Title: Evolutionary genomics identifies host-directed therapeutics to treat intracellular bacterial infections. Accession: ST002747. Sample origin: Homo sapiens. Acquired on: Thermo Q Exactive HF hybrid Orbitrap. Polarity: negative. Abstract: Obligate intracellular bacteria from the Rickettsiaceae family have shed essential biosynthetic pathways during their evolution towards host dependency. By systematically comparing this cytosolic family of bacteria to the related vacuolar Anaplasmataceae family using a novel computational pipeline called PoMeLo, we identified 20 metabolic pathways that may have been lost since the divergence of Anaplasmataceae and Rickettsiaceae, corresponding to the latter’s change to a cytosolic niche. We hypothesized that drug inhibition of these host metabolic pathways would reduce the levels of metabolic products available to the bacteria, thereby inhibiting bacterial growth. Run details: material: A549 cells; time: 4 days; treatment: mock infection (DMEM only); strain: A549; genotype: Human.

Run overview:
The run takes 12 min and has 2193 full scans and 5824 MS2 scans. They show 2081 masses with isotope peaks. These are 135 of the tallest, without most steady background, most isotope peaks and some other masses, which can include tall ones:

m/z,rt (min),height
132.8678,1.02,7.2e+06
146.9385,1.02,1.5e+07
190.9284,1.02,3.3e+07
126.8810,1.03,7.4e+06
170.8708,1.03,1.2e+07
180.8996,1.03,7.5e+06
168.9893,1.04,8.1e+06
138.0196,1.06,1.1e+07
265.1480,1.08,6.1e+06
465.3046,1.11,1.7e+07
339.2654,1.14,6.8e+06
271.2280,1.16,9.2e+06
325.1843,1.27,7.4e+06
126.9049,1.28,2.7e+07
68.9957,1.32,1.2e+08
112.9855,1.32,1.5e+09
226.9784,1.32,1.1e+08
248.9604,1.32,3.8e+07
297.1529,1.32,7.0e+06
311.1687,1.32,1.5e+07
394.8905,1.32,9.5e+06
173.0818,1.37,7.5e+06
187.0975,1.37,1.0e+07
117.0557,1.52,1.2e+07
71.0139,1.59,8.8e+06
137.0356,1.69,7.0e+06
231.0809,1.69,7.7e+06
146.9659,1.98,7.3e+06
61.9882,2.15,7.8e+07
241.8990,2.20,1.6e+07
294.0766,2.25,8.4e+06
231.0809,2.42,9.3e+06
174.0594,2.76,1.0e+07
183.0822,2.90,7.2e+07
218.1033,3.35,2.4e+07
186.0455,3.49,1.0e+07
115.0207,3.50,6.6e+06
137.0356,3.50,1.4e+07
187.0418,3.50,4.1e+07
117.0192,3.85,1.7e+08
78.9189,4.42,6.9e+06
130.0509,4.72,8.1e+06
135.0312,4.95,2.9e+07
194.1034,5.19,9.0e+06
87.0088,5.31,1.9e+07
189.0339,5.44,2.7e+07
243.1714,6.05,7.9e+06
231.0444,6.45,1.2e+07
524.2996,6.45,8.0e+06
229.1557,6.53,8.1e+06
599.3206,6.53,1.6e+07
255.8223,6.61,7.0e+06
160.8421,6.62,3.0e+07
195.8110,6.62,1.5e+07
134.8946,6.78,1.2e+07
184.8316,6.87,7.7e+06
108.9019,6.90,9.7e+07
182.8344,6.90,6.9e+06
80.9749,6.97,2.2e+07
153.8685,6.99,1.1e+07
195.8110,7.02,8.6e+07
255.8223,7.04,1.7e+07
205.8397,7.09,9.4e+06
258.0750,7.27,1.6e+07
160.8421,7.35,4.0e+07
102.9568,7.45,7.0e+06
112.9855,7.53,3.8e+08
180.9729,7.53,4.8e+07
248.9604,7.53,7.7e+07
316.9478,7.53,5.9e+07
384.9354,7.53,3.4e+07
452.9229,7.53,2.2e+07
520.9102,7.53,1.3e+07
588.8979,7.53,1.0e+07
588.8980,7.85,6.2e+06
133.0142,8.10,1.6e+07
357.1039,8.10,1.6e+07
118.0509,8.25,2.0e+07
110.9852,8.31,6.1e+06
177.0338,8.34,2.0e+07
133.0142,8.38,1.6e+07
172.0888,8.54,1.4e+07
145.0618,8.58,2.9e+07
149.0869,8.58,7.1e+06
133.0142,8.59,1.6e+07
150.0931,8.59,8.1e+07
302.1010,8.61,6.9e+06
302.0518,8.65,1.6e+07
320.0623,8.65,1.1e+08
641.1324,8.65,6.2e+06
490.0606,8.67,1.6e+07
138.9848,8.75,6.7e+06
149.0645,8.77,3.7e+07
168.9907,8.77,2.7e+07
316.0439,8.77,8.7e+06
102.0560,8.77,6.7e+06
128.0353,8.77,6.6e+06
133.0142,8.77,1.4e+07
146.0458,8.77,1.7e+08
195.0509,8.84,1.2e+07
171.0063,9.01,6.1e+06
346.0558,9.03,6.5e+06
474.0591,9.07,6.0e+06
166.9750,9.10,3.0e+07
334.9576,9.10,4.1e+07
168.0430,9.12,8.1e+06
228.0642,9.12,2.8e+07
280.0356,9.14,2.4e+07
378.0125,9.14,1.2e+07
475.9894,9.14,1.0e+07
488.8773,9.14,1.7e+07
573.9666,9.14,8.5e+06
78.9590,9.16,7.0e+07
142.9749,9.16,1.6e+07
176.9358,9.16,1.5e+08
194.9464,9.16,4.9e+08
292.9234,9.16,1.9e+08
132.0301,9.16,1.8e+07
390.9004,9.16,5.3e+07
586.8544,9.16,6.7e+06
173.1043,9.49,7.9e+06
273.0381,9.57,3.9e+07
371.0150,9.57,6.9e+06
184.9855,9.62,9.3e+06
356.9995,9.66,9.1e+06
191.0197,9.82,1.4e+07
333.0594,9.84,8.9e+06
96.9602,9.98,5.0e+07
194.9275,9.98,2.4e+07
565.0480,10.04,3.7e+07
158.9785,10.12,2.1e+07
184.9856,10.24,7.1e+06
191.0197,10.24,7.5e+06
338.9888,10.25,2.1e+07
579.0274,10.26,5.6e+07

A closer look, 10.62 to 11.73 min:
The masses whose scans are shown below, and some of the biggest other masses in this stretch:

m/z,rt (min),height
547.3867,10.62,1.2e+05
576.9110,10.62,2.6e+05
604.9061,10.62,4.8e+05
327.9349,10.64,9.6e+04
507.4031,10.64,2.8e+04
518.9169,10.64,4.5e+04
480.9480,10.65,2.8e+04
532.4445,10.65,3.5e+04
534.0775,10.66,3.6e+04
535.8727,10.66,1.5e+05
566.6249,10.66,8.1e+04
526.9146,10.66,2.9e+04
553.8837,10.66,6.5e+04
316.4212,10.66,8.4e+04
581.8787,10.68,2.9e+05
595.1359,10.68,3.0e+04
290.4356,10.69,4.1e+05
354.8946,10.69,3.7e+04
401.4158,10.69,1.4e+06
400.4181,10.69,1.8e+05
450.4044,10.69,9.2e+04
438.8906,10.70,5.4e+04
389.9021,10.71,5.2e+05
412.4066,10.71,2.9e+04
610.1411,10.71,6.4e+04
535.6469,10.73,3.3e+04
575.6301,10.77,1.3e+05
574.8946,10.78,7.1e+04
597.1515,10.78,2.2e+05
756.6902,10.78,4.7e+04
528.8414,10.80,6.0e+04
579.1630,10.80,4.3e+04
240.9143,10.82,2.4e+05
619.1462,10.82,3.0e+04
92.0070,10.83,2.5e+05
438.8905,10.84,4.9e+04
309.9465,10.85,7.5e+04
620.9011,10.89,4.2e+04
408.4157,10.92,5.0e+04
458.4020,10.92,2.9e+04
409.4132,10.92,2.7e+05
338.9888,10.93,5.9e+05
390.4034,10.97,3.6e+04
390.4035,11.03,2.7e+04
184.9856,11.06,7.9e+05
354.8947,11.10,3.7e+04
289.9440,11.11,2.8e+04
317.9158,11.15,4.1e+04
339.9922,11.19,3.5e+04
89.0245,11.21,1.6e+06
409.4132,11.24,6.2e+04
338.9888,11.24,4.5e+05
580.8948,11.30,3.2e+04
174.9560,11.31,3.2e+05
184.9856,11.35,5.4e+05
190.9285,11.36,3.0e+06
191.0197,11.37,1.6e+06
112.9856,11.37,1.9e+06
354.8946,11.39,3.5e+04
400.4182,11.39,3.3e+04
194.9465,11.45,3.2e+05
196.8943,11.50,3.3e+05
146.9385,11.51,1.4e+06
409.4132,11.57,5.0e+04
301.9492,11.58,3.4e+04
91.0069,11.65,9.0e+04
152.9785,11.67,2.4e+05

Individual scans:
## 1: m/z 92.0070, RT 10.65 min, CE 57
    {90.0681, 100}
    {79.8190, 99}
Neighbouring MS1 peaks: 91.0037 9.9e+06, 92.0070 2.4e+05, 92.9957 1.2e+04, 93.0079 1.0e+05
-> Best ion formula, uncertain: C2H3O4-. What was isolated is the M+1 isotope of that ion.

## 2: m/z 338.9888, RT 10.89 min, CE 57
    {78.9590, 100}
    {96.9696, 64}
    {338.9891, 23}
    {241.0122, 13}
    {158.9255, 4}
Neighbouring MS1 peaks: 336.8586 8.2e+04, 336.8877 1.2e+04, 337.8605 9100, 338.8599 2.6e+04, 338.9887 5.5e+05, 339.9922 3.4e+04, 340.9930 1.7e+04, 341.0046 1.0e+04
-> C6H13O12P2-; most likely C6H14O12P2 as [M-H]-. No structure assigned. Class: Organooxygen compounds.
Peak assignments:
- 338.9891 C6H13O12P2- (precursor)
- 241.0122 C6H10O8P- (H3PO4 lost)
- 96.9696 H2O4P-
- 78.9590 O3P-

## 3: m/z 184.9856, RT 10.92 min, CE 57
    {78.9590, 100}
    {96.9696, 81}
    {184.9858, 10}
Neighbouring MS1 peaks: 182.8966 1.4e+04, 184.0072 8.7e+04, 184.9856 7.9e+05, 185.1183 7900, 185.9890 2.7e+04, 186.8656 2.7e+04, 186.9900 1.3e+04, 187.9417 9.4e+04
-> C3H6O7P-; most likely C3H7O7P as [M-H]-. No structure assigned.
Chance of each structure for C3H7O7P [M-H]-:
- 0.21 3-phosphoglyceric acid, O=C(O)C(O)COP(=O)(O)O
- 0.12 2-phosphoglyceric acid, O=C(O)C(CO)OP(=O)(O)O
- 0.67 other
Peak assignments:
- 184.9858 C3H6O7P- (precursor)
- 96.9696 H2O4P- (C3H4O3 lost)
- 78.9590 O3P-

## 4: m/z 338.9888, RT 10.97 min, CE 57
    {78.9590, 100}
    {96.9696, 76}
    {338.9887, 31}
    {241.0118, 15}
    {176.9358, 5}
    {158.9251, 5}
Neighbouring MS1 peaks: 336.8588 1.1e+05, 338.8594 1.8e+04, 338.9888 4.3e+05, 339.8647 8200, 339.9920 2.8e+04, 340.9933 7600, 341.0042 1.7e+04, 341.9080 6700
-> C6H13O12P2-; most likely C6H14O12P2 as [M-H]-. No structure assigned. Class: Organooxygen compounds.
Peak assignments:
- 338.9887 C6H13O12P2- (precursor)
- 241.0118 C6H10O8P- (H3PO4 lost)
- 96.9696 H2O4P-
- 78.9590 O3P-

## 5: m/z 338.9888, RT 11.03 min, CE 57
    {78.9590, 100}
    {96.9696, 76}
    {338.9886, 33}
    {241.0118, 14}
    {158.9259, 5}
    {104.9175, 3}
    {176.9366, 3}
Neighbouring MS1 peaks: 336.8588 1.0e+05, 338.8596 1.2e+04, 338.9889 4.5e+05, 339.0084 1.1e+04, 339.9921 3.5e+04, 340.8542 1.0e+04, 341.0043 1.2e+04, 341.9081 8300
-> C6H13O12P2-; most likely C6H14O12P2 as [M-H]-. No structure assigned. Class: Organooxygen compounds.
Peak assignments:
- 338.9886 C6H13O12P2- (precursor)
- 241.0118 C6H10O8P- (H3PO4 lost)
- 96.9696 H2O4P-
- 78.9590 O3P-

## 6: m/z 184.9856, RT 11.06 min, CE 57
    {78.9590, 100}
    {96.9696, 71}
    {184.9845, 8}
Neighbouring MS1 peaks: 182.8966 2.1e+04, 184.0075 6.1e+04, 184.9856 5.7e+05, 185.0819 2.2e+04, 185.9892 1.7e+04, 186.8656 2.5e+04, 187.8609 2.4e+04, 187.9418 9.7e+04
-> C3H6O7P-; most likely C3H7O7P as [M-H]-. No structure assigned.
Chance of each structure for C3H7O7P [M-H]-:
- 0.38 3-phosphoglyceric acid, O=C(O)C(O)COP(=O)(O)O
- 0.22 2-phosphoglyceric acid, O=C(O)C(CO)OP(=O)(O)O
- 0.06 phosphono 2,3-dihydroxypropanoate, O=C(OP(=O)(O)O)C(O)CO
- 0.34 other
Peak assignments:
- 184.9845 C3H6O7P- (precursor)
- 96.9696 H2O4P- (C3H4O3 lost)
- 78.9590 O3P-

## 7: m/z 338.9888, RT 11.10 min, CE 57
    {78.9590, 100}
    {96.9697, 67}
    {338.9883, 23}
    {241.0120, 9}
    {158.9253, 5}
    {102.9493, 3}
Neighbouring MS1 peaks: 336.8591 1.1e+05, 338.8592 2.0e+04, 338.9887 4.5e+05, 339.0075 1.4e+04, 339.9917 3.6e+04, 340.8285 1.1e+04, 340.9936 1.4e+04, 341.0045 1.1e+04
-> C6H13O12P2-; most likely C6H14O12P2 as [M-H]-. No structure assigned. Class: Organooxygen compounds.
Peak assignments:
- 338.9883 C6H13O12P2- (precursor)
- 241.0120 C6H10O8P- (H3PO4 lost)
- 96.9697 H2O4P-
- 78.9590 O3P-

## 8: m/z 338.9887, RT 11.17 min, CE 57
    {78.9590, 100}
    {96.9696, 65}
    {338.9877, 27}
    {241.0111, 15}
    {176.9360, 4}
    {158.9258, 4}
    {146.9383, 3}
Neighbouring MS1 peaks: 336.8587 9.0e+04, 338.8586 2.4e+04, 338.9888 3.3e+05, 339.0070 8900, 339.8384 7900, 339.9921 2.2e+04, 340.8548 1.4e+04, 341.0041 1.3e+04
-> C6H13O12P2-; most likely C6H14O12P2 as [M-H]-. No structure assigned. Class: Organooxygen compounds.
Peak assignments:
- 338.9877 C6H13O12P2- (precursor)
- 241.0111 C6H10O8P- (H3PO4 lost)
- 96.9696 H2O4P-
- 78.9590 O3P-

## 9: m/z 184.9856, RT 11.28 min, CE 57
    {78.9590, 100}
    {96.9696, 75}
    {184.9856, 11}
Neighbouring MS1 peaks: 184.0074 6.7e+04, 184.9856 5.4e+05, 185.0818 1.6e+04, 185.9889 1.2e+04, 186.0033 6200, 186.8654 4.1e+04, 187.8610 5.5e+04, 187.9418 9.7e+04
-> C3H6O7P-; most likely C3H7O7P as [M-H]-. No structure assigned.
Chance of each structure for C3H7O7P [M-H]-:
- 0.19 3-phosphoglyceric acid, O=C(O)C(O)COP(=O)(O)O
- 0.11 2-phosphoglyceric acid, O=C(O)C(CO)OP(=O)(O)O
- 0.70 other
Peak assignments:
- 184.9856 C3H6O7P- (precursor)
- 96.9696 H2O4P- (C3H4O3 lost)
- 78.9590 O3P-

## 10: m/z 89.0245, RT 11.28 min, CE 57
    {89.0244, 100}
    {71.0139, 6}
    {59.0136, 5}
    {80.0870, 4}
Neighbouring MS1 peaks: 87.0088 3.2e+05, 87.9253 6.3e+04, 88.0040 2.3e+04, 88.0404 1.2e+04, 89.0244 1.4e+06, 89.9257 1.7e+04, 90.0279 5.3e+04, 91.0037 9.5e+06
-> C3H5O3-; most likely C3H6O3 as [M-H]-. No structure assigned.
Chance of each structure for C3H6O3 [M-H]-:
- 0.32 Glyceraldehyde, O=CC(O)CO
- 0.13 3-(hydroxymethyl)oxiran-2-ol, OCC1OC1O
- 0.12 2-(hydroxymethyl)oxiran-2-ol, OCC1(O)CO1
- 0.06 Dihydroxyacetone, O=C(CO)CO
- 0.37 other
Peak assignments:
- 89.0244 C3H5O3- (precursor)
- 71.0139 C3H3O2- (H2O lost)
- 59.0136 C2H3O2- (CH2O lost)

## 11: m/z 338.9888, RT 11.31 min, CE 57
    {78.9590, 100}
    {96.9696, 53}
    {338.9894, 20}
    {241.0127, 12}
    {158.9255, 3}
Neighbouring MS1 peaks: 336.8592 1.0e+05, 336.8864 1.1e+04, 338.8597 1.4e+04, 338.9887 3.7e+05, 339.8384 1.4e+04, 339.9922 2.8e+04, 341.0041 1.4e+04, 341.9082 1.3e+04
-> C6H13O12P2-; most likely C6H14O12P2 as [M-H]-. No structure assigned. Class: Organooxygen compounds.
Peak assignments:
- 338.9894 C6H13O12P2- (precursor)
- 241.0127 C6H10O8P- (H3PO4 lost)
- 96.9696 H2O4P-
- 78.9590 O3P-

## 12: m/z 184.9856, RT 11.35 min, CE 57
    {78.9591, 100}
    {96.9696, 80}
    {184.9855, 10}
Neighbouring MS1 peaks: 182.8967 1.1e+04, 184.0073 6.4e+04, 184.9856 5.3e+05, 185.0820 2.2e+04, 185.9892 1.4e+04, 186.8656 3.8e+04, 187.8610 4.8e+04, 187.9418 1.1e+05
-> C3H6O7P-; most likely C3H7O7P as [M-H]-. No structure assigned.
Chance of each structure for C3H7O7P [M-H]-:
- 0.15 3-phosphoglyceric acid, O=C(O)C(O)COP(=O)(O)O
- 0.07 2-phosphoglyceric acid, O=C(O)C(CO)OP(=O)(O)O
- 0.78 other
Peak assignments:
- 184.9855 C3H6O7P- (precursor)
- 96.9696 H2O4P- (C3H4O3 lost)
- 78.9591 O3P-

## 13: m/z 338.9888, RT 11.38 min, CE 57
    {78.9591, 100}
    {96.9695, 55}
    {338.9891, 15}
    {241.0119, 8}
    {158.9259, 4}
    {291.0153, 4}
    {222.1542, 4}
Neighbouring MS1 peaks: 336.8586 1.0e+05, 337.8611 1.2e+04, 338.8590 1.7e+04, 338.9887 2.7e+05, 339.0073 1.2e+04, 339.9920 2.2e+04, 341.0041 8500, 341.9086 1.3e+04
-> C6H13O12P2-; most likely C6H14O12P2 as [M-H]-. No structure assigned. Class: Organooxygen compounds.
Peak assignments:
- 338.9891 C6H13O12P2- (precursor)
- 241.0119 C6H10O8P- (H3PO4 lost)
- 96.9695 H2O4P-
- 78.9591 O3P-

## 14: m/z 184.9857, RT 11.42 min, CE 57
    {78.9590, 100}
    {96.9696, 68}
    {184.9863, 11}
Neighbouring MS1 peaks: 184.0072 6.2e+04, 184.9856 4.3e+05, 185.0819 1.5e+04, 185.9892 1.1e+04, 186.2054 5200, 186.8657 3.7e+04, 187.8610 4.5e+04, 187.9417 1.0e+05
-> C3H6O7P-; most likely C3H7O7P as [M-H]-. No structure assigned.
Chance of each structure for C3H7O7P [M-H]-:
- 0.38 3-phosphoglyceric acid, O=C(O)C(O)COP(=O)(O)O
- 0.22 2-phosphoglyceric acid, O=C(O)C(CO)OP(=O)(O)O
- 0.06 phosphono 2,3-dihydroxypropanoate, O=C(OP(=O)(O)O)C(O)CO
- 0.34 other
Peak assignments:
- 184.9863 C3H6O7P- (precursor)
- 96.9696 H2O4P- (C3H4O3 lost)
- 78.9590 O3P-

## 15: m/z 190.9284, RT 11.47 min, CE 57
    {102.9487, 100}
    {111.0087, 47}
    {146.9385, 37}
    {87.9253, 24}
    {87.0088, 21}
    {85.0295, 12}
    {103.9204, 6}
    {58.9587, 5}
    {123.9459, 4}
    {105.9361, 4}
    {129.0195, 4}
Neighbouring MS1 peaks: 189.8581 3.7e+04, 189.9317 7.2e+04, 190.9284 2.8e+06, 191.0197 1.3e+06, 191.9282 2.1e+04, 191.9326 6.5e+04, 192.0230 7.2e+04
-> Reads as inorganic or metal-containing ion.

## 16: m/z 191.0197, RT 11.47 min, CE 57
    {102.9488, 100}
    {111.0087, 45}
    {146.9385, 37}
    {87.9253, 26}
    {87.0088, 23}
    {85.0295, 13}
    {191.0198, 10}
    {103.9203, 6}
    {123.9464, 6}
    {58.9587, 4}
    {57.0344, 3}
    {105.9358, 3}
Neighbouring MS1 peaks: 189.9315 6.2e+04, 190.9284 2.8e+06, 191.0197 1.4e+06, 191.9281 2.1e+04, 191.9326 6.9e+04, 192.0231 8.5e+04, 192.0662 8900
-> Ion formula C6H7O7-; adduct and structure open. Much of the strong signal is not assigned to this ion. The spectrum may be mixed.

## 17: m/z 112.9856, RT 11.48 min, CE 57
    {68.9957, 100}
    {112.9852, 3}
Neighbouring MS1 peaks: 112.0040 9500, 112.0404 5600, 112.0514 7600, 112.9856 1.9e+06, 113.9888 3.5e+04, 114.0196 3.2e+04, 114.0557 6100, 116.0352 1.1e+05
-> Tentatively Trifluoroacetic acid, O=C(O)C(F)(F)F (C2HF3O2, [M-H]-). Class: Carboxylic acids and derivatives.
Chance of each structure for C2HF3O2 [M-H]-:
- 0.56 Trifluoroacetic acid, O=C(O)C(F)(F)F
- 0.09 2,2-difluoro-2-hydroxyacetyl fluoride, O=C(F)C(O)(F)F
- 0.04 3,3,4-trifluorodioxetane, FC1OOC1(F)F
- 0.31 other
Peak assignments:
- 112.9852 C2F3O2- (precursor)
- 68.9957 CF3- (CO2 lost)

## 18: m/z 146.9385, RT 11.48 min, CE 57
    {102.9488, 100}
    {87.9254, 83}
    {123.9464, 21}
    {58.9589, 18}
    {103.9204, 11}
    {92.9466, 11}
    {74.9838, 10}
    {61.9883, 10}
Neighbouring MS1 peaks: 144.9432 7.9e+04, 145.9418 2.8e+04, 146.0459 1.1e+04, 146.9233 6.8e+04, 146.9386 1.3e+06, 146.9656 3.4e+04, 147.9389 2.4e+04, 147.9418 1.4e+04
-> Reads as inorganic or metal-containing ion.

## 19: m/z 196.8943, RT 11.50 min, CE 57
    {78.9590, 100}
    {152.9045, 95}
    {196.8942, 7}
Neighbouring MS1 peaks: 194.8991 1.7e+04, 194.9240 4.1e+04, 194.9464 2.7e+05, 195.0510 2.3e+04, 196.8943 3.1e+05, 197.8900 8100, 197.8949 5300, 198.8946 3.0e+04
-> Reads as inorganic or metal-containing ion. This scan alone may not settle the call.

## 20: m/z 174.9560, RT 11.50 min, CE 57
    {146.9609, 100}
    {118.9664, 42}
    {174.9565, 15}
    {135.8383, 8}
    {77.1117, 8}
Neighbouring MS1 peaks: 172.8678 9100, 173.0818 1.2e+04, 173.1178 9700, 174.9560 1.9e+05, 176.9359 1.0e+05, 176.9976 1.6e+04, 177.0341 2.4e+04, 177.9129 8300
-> Reads as inorganic or metal-containing ion.

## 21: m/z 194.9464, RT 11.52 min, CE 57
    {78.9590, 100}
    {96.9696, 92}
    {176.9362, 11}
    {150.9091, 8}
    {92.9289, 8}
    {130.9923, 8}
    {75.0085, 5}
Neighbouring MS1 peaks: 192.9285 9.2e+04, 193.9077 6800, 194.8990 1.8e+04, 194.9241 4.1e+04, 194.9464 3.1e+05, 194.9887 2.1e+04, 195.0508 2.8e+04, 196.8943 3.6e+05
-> Reads as inorganic or metal-containing ion.

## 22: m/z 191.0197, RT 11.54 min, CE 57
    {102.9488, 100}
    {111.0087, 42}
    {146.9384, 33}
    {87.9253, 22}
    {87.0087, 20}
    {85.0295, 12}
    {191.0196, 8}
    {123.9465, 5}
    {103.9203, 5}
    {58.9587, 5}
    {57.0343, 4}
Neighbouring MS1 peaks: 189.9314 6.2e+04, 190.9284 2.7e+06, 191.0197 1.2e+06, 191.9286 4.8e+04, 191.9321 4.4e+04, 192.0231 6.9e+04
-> Ion formula C6H7O7-; adduct and structure open. Much of the strong signal is not assigned to this ion. The spectrum may be mixed.

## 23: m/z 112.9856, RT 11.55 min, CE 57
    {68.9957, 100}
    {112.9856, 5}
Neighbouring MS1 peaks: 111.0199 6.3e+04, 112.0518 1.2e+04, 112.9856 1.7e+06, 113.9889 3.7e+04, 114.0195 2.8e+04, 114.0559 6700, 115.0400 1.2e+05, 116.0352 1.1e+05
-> Tentatively Trifluoroacetic acid, O=C(O)C(F)(F)F (C2HF3O2, [M-H]-). Class: Carboxylic acids and derivatives.
Chance of each structure for C2HF3O2 [M-H]-:
- 0.53 Trifluoroacetic acid, O=C(O)C(F)(F)F
- 0.09 2,2-difluoro-2-hydroxyacetyl fluoride, O=C(F)C(O)(F)F
- 0.05 difluoromethyl carbonofluoridate, O=C(F)OC(F)F
- 0.33 other
Peak assignments:
- 112.9856 C2F3O2- (precursor)
- 68.9957 CF3- (CO2 lost)

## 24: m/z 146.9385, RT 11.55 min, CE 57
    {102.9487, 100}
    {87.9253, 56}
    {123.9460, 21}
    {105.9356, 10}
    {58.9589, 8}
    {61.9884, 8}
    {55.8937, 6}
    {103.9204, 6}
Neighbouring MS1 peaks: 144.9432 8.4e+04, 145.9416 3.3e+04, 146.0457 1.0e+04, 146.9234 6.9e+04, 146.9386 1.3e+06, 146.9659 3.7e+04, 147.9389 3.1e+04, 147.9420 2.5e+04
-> Reads as inorganic or metal-containing ion.

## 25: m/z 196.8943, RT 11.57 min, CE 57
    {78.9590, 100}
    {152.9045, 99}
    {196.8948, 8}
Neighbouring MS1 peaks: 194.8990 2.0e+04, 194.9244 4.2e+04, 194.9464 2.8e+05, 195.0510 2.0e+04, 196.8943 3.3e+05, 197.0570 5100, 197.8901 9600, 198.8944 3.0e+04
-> Reads as inorganic or metal-containing ion. This scan alone may not settle the call.

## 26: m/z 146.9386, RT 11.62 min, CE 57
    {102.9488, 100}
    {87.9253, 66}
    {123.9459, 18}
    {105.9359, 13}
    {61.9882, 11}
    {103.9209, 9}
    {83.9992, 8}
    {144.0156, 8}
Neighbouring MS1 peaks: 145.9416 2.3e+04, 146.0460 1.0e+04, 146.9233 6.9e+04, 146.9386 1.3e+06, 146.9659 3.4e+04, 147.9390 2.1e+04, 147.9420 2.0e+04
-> Reads as inorganic or metal-containing ion.

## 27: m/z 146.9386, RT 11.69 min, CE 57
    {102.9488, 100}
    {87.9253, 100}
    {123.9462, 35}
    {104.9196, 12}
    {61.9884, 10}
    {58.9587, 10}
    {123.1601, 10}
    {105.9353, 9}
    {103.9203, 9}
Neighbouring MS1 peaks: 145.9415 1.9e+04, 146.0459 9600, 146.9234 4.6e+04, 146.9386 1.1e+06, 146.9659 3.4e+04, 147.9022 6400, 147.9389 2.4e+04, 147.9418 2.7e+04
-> Reads as inorganic or metal-containing ion.

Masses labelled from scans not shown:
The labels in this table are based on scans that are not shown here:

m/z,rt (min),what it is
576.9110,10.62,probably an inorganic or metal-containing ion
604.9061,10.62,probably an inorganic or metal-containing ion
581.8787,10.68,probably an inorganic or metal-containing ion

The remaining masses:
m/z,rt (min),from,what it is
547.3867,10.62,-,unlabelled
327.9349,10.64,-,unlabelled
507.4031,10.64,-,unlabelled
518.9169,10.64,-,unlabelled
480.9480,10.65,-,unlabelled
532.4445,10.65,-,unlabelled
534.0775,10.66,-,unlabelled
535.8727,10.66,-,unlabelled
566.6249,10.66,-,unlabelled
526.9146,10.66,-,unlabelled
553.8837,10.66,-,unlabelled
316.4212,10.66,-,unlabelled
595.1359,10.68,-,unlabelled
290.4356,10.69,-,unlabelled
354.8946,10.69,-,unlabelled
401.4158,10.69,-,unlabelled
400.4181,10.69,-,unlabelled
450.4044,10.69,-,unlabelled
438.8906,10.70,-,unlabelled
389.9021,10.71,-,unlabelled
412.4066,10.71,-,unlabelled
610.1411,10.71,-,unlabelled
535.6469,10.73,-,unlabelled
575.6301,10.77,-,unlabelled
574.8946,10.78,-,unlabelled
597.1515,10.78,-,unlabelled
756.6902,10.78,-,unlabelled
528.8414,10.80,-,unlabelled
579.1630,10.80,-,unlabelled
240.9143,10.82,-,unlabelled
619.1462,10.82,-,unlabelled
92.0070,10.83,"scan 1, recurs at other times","perhaps an isotope peak of C2H3O4- (perhaps background, or a peak's tail)"
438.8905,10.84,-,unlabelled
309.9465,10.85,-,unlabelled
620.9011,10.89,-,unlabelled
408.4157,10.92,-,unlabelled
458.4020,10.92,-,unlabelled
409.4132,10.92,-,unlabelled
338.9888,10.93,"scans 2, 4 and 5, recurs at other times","probably C6H14O12P2 [M-H]- (perhaps background, or a peak's tail)"
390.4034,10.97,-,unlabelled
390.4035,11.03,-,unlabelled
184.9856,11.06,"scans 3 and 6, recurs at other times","probably C3H7O7P [M-H]- (perhaps background, or a peak's tail)"
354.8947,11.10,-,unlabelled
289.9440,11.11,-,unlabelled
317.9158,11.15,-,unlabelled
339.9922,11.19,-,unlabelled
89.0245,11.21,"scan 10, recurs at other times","probably C3H6O3 [M-H]- (perhaps background, or a peak's tail)"
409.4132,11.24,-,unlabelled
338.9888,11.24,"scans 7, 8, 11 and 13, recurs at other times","probably C6H14O12P2 [M-H]- (perhaps background, or a peak's tail)"
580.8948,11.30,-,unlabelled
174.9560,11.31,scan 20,probably an inorganic or metal-containing ion
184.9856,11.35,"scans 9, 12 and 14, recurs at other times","probably C3H7O7P [M-H]- (perhaps background, or a peak's tail)"
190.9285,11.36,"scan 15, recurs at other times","probably an inorganic or metal-containing ion (perhaps background, or a peak's tail)"
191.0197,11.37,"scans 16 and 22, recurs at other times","probably C6H7O7- (the spectrum may be mixed) (perhaps background, or a peak's tail)"
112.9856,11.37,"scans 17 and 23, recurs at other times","tentatively Trifluoroacetic acid, C2HF3O2 [M-H]-, usually a lab contaminant (perhaps background, or a peak's tail)"
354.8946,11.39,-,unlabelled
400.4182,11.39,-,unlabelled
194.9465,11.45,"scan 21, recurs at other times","probably an inorganic or metal-containing ion (perhaps background, or a peak's tail)"
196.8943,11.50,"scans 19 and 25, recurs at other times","probably an inorganic or metal-containing ion (perhaps background, or a peak's tail)"
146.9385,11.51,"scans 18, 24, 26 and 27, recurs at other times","probably an inorganic or metal-containing ion (perhaps background, or a peak's tail)"
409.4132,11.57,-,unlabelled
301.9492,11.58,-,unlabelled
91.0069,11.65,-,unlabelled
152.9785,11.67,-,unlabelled